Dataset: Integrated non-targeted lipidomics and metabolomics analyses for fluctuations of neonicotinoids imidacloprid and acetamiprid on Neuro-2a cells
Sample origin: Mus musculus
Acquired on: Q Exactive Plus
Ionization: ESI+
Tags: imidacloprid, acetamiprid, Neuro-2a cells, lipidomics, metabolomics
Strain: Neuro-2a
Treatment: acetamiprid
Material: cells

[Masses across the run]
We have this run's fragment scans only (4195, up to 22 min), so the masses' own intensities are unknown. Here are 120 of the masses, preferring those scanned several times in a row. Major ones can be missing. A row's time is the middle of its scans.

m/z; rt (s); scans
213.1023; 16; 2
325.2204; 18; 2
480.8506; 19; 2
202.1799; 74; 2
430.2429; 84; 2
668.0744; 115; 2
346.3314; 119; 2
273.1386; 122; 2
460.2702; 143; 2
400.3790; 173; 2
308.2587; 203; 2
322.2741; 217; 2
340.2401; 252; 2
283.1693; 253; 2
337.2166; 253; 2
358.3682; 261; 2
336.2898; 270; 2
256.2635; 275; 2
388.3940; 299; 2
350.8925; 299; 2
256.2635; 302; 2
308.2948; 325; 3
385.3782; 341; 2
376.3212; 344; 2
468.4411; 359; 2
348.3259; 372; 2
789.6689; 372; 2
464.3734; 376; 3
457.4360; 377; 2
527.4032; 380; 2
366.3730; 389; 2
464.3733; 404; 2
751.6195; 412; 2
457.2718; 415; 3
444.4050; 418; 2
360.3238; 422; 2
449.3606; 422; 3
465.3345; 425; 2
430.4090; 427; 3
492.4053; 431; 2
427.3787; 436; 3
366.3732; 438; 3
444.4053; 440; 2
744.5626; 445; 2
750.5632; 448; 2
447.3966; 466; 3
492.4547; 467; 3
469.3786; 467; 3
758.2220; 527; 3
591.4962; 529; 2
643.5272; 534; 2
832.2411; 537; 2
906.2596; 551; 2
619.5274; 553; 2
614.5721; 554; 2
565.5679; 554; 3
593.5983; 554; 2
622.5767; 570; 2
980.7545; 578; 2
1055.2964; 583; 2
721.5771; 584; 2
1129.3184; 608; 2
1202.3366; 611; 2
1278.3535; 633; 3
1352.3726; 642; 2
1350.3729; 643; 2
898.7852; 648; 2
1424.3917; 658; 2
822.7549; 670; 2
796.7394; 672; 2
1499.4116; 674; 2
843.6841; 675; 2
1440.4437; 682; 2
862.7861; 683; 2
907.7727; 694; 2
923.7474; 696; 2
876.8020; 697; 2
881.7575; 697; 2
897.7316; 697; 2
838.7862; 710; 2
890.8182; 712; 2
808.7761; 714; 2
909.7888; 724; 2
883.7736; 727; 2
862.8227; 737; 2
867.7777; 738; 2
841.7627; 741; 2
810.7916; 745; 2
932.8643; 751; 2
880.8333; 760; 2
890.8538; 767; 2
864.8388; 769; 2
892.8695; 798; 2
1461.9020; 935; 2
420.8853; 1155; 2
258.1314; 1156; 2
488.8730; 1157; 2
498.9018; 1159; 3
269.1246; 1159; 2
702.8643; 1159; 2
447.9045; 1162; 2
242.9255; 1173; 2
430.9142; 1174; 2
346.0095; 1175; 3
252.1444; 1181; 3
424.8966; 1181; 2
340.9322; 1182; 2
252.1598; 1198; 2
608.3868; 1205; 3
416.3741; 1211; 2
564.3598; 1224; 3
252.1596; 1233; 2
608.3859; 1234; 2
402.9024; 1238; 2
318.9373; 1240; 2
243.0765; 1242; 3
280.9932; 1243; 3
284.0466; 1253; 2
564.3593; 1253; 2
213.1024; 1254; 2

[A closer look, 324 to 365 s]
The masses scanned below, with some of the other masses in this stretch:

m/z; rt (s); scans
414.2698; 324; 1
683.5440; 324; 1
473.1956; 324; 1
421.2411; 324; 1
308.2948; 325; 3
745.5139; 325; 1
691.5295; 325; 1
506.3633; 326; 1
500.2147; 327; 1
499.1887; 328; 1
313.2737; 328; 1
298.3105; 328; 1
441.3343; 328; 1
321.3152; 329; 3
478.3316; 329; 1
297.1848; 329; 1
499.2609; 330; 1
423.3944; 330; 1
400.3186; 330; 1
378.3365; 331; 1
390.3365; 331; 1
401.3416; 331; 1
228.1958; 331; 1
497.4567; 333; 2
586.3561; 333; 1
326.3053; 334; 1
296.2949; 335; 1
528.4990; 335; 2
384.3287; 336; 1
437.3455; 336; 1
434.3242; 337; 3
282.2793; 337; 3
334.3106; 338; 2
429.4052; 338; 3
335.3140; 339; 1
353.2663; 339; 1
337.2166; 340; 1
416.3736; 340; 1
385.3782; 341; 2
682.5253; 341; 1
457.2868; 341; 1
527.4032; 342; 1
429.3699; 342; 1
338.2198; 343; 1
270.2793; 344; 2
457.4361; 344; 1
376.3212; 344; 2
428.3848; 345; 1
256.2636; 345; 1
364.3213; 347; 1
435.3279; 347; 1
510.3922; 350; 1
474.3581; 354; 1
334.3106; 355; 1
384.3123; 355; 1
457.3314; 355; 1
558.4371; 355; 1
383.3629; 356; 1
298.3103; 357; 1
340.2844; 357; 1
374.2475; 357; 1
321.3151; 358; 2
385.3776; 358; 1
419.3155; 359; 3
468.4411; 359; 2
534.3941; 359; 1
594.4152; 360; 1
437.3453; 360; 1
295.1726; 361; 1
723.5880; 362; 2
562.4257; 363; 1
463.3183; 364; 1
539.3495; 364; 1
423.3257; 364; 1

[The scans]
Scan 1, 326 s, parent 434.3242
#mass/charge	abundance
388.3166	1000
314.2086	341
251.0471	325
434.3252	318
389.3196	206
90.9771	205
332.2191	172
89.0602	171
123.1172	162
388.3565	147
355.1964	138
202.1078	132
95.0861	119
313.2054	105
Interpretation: Small ions: 95.0861 C7H11+, 89.0602 C4H9O2+. Formula: undetermined. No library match.

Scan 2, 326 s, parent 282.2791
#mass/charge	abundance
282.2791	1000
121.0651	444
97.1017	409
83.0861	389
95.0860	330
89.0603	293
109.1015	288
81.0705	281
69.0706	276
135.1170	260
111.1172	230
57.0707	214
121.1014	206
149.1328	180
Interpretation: Composition C18H36NO+; not identified further. (p = 0.97).
Fragment ions: 57.0707 = C4H9+; 69.0706 = C5H9+; 81.0705 = C6H9+; 83.0861 = C6H11+; 95.0860 = C7H11+; 97.1017 = C7H13+; 109.1015 = C8H13+; 111.1172 = C8H15+; 121.1014 = C9H13+; 135.1170 = C10H15+; 149.1328 = C11H17+; 282.2791 = C18H36NO+ (precursor)

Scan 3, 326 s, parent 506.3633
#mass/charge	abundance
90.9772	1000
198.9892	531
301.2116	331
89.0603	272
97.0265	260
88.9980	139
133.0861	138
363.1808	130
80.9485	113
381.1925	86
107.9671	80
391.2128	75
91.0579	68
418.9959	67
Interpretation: Small ions: 133.0861 C6H13O3+, 89.0603 C4H9O2+. Formula: undetermined. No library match.

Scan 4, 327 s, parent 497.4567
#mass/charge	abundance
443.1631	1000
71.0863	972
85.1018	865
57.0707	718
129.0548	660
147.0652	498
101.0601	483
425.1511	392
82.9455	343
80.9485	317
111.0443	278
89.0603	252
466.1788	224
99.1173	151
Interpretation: Small ions: 129.0548 C6H9O3+, 111.0443 C6H7O2+, 101.0601 C5H9O2+, 99.1173 C7H15+, 89.0603 C4H9O2+, 85.1018 C6H13+, 71.0863 C5H11+. Formula: undetermined. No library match.

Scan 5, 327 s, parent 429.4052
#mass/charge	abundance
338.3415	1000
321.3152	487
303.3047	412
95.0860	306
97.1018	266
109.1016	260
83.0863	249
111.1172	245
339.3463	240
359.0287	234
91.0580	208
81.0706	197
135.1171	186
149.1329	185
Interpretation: Best ion formula, uncertain: C25H53N2O3+. A better scan would help confirm this. (p = 0.74).
Fragment ions: 81.0706 = C6H9+; 83.0863 = C6H11+; 95.0860 = C7H11+; 97.1018 = C7H13+; 109.1016 = C8H13+; 111.1172 = C8H15+; 135.1171 = C10H15+; 149.1329 = C11H17+; 303.3047 = C22H39+; 321.3152 = C22H41O+

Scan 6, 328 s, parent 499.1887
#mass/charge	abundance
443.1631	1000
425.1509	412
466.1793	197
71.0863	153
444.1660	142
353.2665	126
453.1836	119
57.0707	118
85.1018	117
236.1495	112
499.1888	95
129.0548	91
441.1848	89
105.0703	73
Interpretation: Neutral losses: CH2O2 to 453.1836. Small ions: 129.0548 C6H9O3+, 105.0703 C8H9+, 85.1018 C6H13+, 71.0863 C5H11+. Formula: undetermined. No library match.

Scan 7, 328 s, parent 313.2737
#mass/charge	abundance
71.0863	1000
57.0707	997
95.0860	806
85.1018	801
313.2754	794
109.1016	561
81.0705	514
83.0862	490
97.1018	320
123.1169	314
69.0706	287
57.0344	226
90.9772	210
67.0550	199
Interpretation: Likely the lipid MG 16:0 (C19H38O4, [M+H-H2O]+). (p = 0.89).
Fragment ions: 57.0344 = C3H5O+; 57.0707 = C4H9+; 67.0550 = C5H7+; 69.0706 = C5H9+; 71.0863 = C5H11+; 81.0705 = C6H9+; 83.0862 = C6H11+; 85.1018 = C6H13+; 95.0860 = C7H11+; 97.1018 = C7H13+; 109.1016 = C8H13+; 313.2754 = C19H37O3+ (precursor)

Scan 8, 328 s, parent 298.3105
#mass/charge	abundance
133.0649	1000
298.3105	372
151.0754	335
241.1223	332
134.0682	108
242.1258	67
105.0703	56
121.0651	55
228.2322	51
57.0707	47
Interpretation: Best ion formula, uncertain: C19H40NO+.

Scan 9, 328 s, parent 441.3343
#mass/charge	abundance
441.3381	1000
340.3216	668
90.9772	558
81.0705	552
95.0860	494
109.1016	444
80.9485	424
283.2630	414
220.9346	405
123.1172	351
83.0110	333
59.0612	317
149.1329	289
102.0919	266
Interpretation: Small ions: 149.1329 C11H17+, 109.1016 C8H13+, 102.0919 C5H12NO+, 95.0860 C7H11+, 81.0705 C6H9+. Formula: undetermined. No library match.

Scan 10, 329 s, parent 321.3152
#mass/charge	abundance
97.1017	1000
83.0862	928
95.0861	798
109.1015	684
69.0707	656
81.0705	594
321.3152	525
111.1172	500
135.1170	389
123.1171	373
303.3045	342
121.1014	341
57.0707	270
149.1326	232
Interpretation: Composition C22H41O+; not identified further. (p = 1.00). Likely class: Fatty Acyls.
Fragment ions: 57.0707 = C4H9+; 69.0707 = C5H9+; 81.0705 = C6H9+; 83.0862 = C6H11+; 95.0861 = C7H11+; 97.1017 = C7H13+; 109.1015 = C8H13+; 111.1172 = C8H15+; 121.1014 = C9H13+; 135.1170 = C10H15+; 149.1326 = C11H17+; 303.3045 = C22H39+; 321.3152 = C22H41O+ (precursor)

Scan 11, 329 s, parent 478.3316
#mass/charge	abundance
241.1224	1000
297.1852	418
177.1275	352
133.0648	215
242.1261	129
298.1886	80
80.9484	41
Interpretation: [M+NH4]+ of C31H40O3; a weak lead is Cc1cc(Cc2cc(C)cc(C(C)(C)C)c2O)c(O)c(Cc2cc(C)cc(C(C)(C)C)c2O)c1 or something close to it. (p = 0.51).
Fragment ions: 133.0648 = C9H9O+; 177.1275 = C12H17O+; 241.1224 = C16H17O2+; 297.1852 = C20H25O2+
Possible structures for C31H40O3 [M+NH4]+ (probability): Cc1cc(Cc2cc(C)cc(C(C)(C)C)c2O)c(O)c(Cc2cc(C)cc(C(C)(C)C)c2O)c1 (28%); Cc1cc(Cc2cc(C)c(O)c(C(C)(C)C)c2)c(O)c(Cc2cc(C)c(O)c(C(C)(C)C)c2)c1 (in silico) (6%); other (66%)

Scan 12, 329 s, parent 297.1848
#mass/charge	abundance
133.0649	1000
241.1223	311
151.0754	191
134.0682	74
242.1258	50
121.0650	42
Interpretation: Composition C20H25O2+; not identified further. (p = 0.98).
Fragment ions: 121.0650 = C8H9O+; 133.0649 = C9H9O+; 151.0754 = C9H11O2+; 241.1223 = C16H17O2+

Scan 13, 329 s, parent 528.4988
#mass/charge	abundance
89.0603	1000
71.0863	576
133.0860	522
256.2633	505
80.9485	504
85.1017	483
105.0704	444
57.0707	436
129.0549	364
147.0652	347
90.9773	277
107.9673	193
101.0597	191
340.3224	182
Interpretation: Composition C32H66NO4+; not identified further. Another ion of the same compound would help confirm this. (p = 0.90).
Fragment ions: 57.0707 = C4H9+; 71.0863 = C5H11+; 85.1017 = C6H13+; 101.0597 = C5H9O2+; 105.0704 = C8H9+; 129.0549 = C6H9O3+; 147.0652 = C6H11O4+; 256.2633 = C16H34NO+; 340.3224 = C21H42NO2+

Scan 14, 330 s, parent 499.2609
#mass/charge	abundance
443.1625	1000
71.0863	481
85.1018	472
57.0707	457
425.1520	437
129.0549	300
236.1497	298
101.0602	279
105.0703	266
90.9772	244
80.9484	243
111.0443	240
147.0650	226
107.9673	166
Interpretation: Comes out with scan 11, and the two masses fit one molecule, C31H40O3, as [M+NH4]+ there and [M+K]+ here. That would make the ion C31H40KO3+.

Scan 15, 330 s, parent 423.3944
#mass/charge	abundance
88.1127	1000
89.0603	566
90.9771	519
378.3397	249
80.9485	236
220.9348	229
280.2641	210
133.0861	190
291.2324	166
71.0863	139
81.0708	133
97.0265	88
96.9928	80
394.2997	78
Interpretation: Small ions: 133.0861 C6H13O3+, 89.0603 C4H9O2+, 88.1127 C5H14N+, 71.0863 C5H11+. Formula: undetermined. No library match.

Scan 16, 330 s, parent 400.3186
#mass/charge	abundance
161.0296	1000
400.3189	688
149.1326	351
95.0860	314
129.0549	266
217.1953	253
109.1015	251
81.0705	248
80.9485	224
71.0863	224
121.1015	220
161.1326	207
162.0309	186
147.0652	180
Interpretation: Ion C24H43NNaO2+, likely [M+Na]+ of C24H43NO2; structure open. Another ion of the same compound would help confirm this. (p = 0.77).
Fragment ions: 71.0863 = C5H11+; 81.0705 = C6H9+; 95.0860 = C7H11+; 109.1015 = C8H13+; 121.1015 = C9H13+; 129.0549 = C7H8NNa+•; 149.1326 = C11H17+; 161.1326 = C12H17+; 217.1953 = C16H25+; 400.3189 = C24H43NNaO2+ (precursor)

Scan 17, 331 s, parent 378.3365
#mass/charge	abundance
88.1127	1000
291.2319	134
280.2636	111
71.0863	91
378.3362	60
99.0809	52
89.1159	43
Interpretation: Comes out with scan 16, and together they fit one molecule, C24H43NO2, as [M+Na]+ there and [M+H]+ here. That would make the ion C24H44NO2+.
Fragment ions: 71.0863 = C5H11+; 88.1127 = C5H14N+; 99.0809 = C6H11O+; 280.2636 = C18H34NO+; 291.2319 = C19H31O2+; 378.3362 = C24H44NO2+ (precursor)

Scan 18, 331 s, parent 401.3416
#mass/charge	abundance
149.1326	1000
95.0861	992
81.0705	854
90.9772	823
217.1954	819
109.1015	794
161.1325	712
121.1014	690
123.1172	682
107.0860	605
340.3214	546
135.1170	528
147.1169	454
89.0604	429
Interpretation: Composition C27H45O2+; not identified further. (p = 0.99).
Fragment ions: 81.0705 = C6H9+; 95.0861 = C7H11+; 107.0860 = C8H11+; 109.1015 = C8H13+; 121.1014 = C9H13+; 135.1170 = C10H15+; 147.1169 = C11H15+; 149.1326 = C11H17+; 161.1325 = C12H17+; 217.1954 = C16H25+
Possible structures for C27H44O2 [M+H]+ (probability): CC(=O)OC1CCC2(C)C3=C(CCC2C1(C)C)C1(C)CCC(C(C)C)C1(C)CC3 (6%); CC(=O)OCC=C(C)CCC=C(C)CCC=C(C)CCC=C(C)CCC=C(C)C (5%); other (89%)

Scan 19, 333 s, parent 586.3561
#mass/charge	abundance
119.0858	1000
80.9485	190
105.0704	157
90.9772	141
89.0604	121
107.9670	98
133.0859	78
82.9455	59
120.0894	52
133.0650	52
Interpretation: Small ions: 133.0859 C6H13O3+, 119.0858 C9H11+, 105.0704 C8H9+, 89.0604 C4H9O2+. Formula candidates: C34H52NO5S+ 0.21. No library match.

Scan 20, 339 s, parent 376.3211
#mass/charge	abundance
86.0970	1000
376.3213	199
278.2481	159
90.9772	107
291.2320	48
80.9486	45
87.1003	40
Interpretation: Ion C24H42NO2+, likely [M+H]+ of C24H41NO2; structure open. (p = 0.83).
Fragment ions: 86.0970 = C5H12N+; 278.2481 = C18H32NO+; 291.2320 = C19H31O2+; 376.3213 = C24H42NO2+ (precursor)

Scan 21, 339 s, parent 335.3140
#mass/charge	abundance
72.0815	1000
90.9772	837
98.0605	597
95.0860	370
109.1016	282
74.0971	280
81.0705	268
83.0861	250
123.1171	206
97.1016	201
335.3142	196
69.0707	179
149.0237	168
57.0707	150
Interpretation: Small ions: 109.1016 C8H13+, 98.0605 C5H8NO+, 97.1016 C7H13+, 95.0860 C7H11+, 83.0861 C6H11+, 81.0705 C6H9+, 74.0971 C4H12N+, 72.0815 C4H10N+. Formula: undetermined. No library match.

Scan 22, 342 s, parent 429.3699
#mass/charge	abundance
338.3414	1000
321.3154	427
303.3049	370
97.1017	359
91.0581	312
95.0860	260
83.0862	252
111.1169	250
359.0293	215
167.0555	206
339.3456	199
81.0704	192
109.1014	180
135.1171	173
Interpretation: Small ions: 135.1171 C10H15+, 111.1169 C8H15+, 109.1014 C8H13+, 97.1017 C7H13+, 95.0860 C7H11+, 83.0862 C6H11+, 81.0704 C6H9+. Formula: undetermined. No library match.

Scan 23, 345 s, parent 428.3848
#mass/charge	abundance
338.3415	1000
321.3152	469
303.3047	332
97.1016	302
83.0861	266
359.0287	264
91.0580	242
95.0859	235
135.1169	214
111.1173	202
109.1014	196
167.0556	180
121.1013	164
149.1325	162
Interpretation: Small ions: 149.1325 C11H17+, 135.1169 C10H15+, 121.1013 C9H13+, 111.1173 C8H15+, 109.1014 C8H13+, 97.1016 C7H13+, 95.0859 C7H11+, 83.0861 C6H11+. Formula: undetermined. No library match.

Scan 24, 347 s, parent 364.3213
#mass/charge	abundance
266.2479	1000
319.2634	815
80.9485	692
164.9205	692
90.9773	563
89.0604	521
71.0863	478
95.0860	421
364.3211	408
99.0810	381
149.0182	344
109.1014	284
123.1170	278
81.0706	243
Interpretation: Best ion formula, uncertain: C23H42NO2+. (p = 0.52).
Fragment ions: 71.0863 = C5H11+; 81.0706 = C6H9+; 95.0860 = C7H11+; 99.0810 = C6H11O+; 109.1014 = C8H13+; 266.2479 = C17H32NO+; 319.2634 = C21H35O2+; 364.3211 = C23H42NO2+ (precursor)

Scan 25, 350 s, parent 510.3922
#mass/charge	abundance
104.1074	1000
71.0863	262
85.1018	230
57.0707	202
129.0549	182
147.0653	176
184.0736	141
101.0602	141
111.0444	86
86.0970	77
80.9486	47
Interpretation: C26H56NO6P, [M+H]+: LPC O-18:0 or an isomer (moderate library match).
Fragment ions: 57.0707 = C4H9+; 71.0863 = C5H11+; 85.1018 = C6H13+; 86.0970 = C5H12N+; 104.1074 = C5H14NO+; 184.0736 = C5H15NO4P+

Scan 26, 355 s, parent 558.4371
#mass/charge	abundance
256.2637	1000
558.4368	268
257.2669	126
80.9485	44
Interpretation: Best formula C31H59NO7 as [M+H]+; not identified further.
Fragment ions: 256.2637 = C16H34NO+; 558.4368 = C31H60NO7+ (precursor)

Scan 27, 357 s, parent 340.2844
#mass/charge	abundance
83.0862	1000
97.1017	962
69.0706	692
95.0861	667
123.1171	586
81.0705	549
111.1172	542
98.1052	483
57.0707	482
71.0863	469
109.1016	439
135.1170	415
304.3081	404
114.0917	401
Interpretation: Composition C20H38NO3+; not identified further. (p = 0.99).
Fragment ions: 57.0707 = C4H9+; 69.0706 = C5H9+; 71.0863 = C5H11+; 81.0705 = C6H9+; 83.0862 = C6H11+; 95.0861 = C7H11+; 97.1017 = C7H13+; 109.1016 = C8H13+; 111.1172 = C8H15+; 135.1170 = C10H15+

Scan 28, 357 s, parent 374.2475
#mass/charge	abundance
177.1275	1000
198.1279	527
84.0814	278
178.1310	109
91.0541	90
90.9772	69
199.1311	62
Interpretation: Best ion formula, uncertain: C26H32NO+. (p = 0.50).
Fragment ions: 84.0814 = C5H10N+; 91.0541 = C7H7+; 177.1275 = C12H17O+; 198.1279 = C14H16N+

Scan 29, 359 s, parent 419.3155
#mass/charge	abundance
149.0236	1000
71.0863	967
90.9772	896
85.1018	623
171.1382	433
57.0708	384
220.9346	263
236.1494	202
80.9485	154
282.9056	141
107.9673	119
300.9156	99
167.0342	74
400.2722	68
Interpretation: Ion C26H43O4+, likely [M+H]+ of C26H42O4; structure open. (p = 0.98). Likely class: Benzene and substituted derivatives.
Fragment ions: 57.0708 = C4H9+; 71.0863 = C5H11+; 85.1018 = C6H13+; 149.0236 = C8H5O3+; 167.0342 = C8H7O4+; 171.1382 = C10H19O2+
Possible structures for C26H42O4 [M+H]+ (probability): Maxacalcitol, C=C1C(=CC=C2CCCC3(C)C2CCC3C(C)OCCC(C)(C)O)CC(O)CC1O (38%); Diisononyl phthalate, CC(C)CCCCCCOC(=O)c1ccccc1C(=O)OCCCCCCC(C)C (7%); bis(4,5-dimethylheptyl) benzene-1,2-dicarboxylate, CCC(C)C(C)CCCOC(=O)c1ccccc1C(=O)OCCCC(C)C(C)CC (6%); Octyl decyl phthalate, CCCCCCCCCCOC(=O)c1ccccc1C(=O)OCCCCCCCC (5%); bis(4,5,5-trimethylhexyl) benzene-1,2-dicarboxylate, CC(CCCOC(=O)c1ccccc1C(=O)OCCCC(C)C(C)(C)C)C(C)(C)C (4%); other (40%)

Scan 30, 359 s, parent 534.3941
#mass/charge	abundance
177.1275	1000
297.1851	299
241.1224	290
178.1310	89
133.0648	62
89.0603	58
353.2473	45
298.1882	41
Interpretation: Ion C35H52NO3+, likely [M+NH4]+ of C35H48O3; structure open. (p = 0.93).
Fragment ions: 133.0648 = C9H9O+; 177.1275 = C12H17O+; 241.1224 = C16H17O2+; 297.1851 = C20H25O2+
Possible structures for C35H48O3 [M+NH4]+ (probability): COc1c(Cc2cc(C)cc(C(C)(C)C)c2O)cc(C(C)(C)C)cc1Cc1cc(C)cc(C(C)(C)C)c1O (15%); other (85%)

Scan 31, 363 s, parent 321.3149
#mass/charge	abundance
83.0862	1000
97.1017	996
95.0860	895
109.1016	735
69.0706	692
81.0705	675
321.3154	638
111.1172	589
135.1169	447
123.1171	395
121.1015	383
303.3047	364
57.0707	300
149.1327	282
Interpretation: Composition C22H41O+; not identified further. (p = 1.00).
Fragment ions: 57.0707 = C4H9+; 69.0706 = C5H9+; 81.0705 = C6H9+; 83.0862 = C6H11+; 95.0860 = C7H11+; 97.1017 = C7H13+; 109.1016 = C8H13+; 111.1172 = C8H15+; 121.1015 = C9H13+; 135.1169 = C10H15+; 149.1327 = C11H17+; 303.3047 = C22H39+; 321.3154 = C22H41O+ (precursor)

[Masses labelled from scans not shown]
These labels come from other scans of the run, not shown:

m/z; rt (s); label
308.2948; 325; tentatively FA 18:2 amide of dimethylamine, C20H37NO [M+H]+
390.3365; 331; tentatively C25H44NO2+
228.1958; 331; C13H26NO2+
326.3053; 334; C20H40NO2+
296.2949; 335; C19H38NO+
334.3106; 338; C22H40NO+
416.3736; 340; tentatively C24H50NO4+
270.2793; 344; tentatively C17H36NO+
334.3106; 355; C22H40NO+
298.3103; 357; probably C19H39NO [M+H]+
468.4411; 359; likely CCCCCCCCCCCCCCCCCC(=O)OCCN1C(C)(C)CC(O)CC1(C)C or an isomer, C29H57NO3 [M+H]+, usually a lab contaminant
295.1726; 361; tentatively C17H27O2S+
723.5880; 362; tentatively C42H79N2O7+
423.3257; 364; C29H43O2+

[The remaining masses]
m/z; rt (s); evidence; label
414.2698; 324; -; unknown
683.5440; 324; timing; probably [2M+Na]+ of the molecule that gives 313.2737 (likely MG 16:0)
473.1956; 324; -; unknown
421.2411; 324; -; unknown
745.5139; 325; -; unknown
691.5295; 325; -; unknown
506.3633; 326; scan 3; unknown
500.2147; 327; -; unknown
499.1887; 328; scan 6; unknown
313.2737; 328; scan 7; likely MG 16:0, C19H38O4 [M+H-H2O]+
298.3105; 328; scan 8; tentatively C19H40NO+
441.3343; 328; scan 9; unknown
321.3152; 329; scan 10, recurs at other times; C22H41O+ (perhaps background, or a peak's tail)
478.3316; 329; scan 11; tentatively Cc1cc(Cc2cc(C)cc(C(C)(C)C)c2O)c(O)c(Cc2cc(C)cc(C(C)(C)C)c2O)c1 or an isomer, C31H40O3 [M+NH4]+, usually a lab contaminant
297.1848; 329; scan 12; C20H25O2+
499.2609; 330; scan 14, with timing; probably [M+K]+ of the molecule that gives 478.3316 (C31H40O3), usually a lab contaminant
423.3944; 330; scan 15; unknown
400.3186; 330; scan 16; probably C24H43NO2 [M+Na]+
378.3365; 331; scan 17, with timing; probably [M+H]+ of the molecule that gives 400.3186 (C24H43NO2)
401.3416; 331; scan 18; C27H45O2+
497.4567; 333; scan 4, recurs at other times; unknown (perhaps background, or a peak's tail)
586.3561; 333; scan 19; unknown
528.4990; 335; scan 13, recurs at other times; probably C32H66NO4+ (perhaps background, or a peak's tail)
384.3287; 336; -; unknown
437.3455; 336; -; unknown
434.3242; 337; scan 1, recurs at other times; unknown (perhaps background, or a peak's tail)
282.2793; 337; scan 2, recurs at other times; C18H36NO+ (perhaps background, or a peak's tail)
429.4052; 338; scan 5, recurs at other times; tentatively C25H53N2O3+ (perhaps background, or a peak's tail)
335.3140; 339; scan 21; unknown
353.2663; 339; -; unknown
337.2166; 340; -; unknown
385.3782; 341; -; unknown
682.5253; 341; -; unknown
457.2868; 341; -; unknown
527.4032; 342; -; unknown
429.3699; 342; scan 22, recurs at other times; unknown (perhaps background, or a peak's tail)
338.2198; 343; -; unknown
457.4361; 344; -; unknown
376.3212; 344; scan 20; probably C24H41NO2 [M+H]+
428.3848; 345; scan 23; unknown
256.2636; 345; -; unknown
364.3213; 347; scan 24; tentatively C23H42NO2+
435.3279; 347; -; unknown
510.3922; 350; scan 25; tentatively LPC O-18:0 or an isomer, C26H56NO6P [M+H]+
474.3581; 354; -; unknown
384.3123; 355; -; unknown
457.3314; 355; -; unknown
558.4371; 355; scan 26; probably C31H59NO7 [M+H]+
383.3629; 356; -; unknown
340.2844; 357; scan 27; C20H38NO3+
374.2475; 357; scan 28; tentatively C26H32NO+
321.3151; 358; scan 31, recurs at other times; C22H41O+ (perhaps background, or a peak's tail)
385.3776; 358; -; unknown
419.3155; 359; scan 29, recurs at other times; probably C26H42O4 [M+H]+ (perhaps background, or a peak's tail)
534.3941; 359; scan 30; probably C35H48O3 [M+NH4]+
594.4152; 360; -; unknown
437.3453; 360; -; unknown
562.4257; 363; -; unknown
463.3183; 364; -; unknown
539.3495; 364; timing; probably [M+Na]+ of the molecule that gives 534.3941 (C35H48O3)

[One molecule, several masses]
- At 328 s, 2 masses probably come from one molecule, likely MG 16:0 (C19H38O4): 313.2737 [M+H-H2O]+ and 683.5440 [2M+Na]+.
- At 329 s, 2 masses probably come from one molecule, tentatively Cc1cc(Cc2cc(C)cc(C(C)(C)C)c2O)c(O)c(Cc2cc(C)cc(C(C)(C)C)c2O)c1 or an isomer (C31H40O3), usually a lab contaminant: 478.3316 [M+NH4]+ and 499.2609 [M+K]+.
- At 330 s, 2 masses probably come from one molecule, C24H43NO2: 400.3186 [M+Na]+ and 378.3365 [M+H]+.
- At 359 s, 2 masses probably come from one molecule, C35H48O3: 534.3941 [M+NH4]+ and 539.3495 [M+Na]+.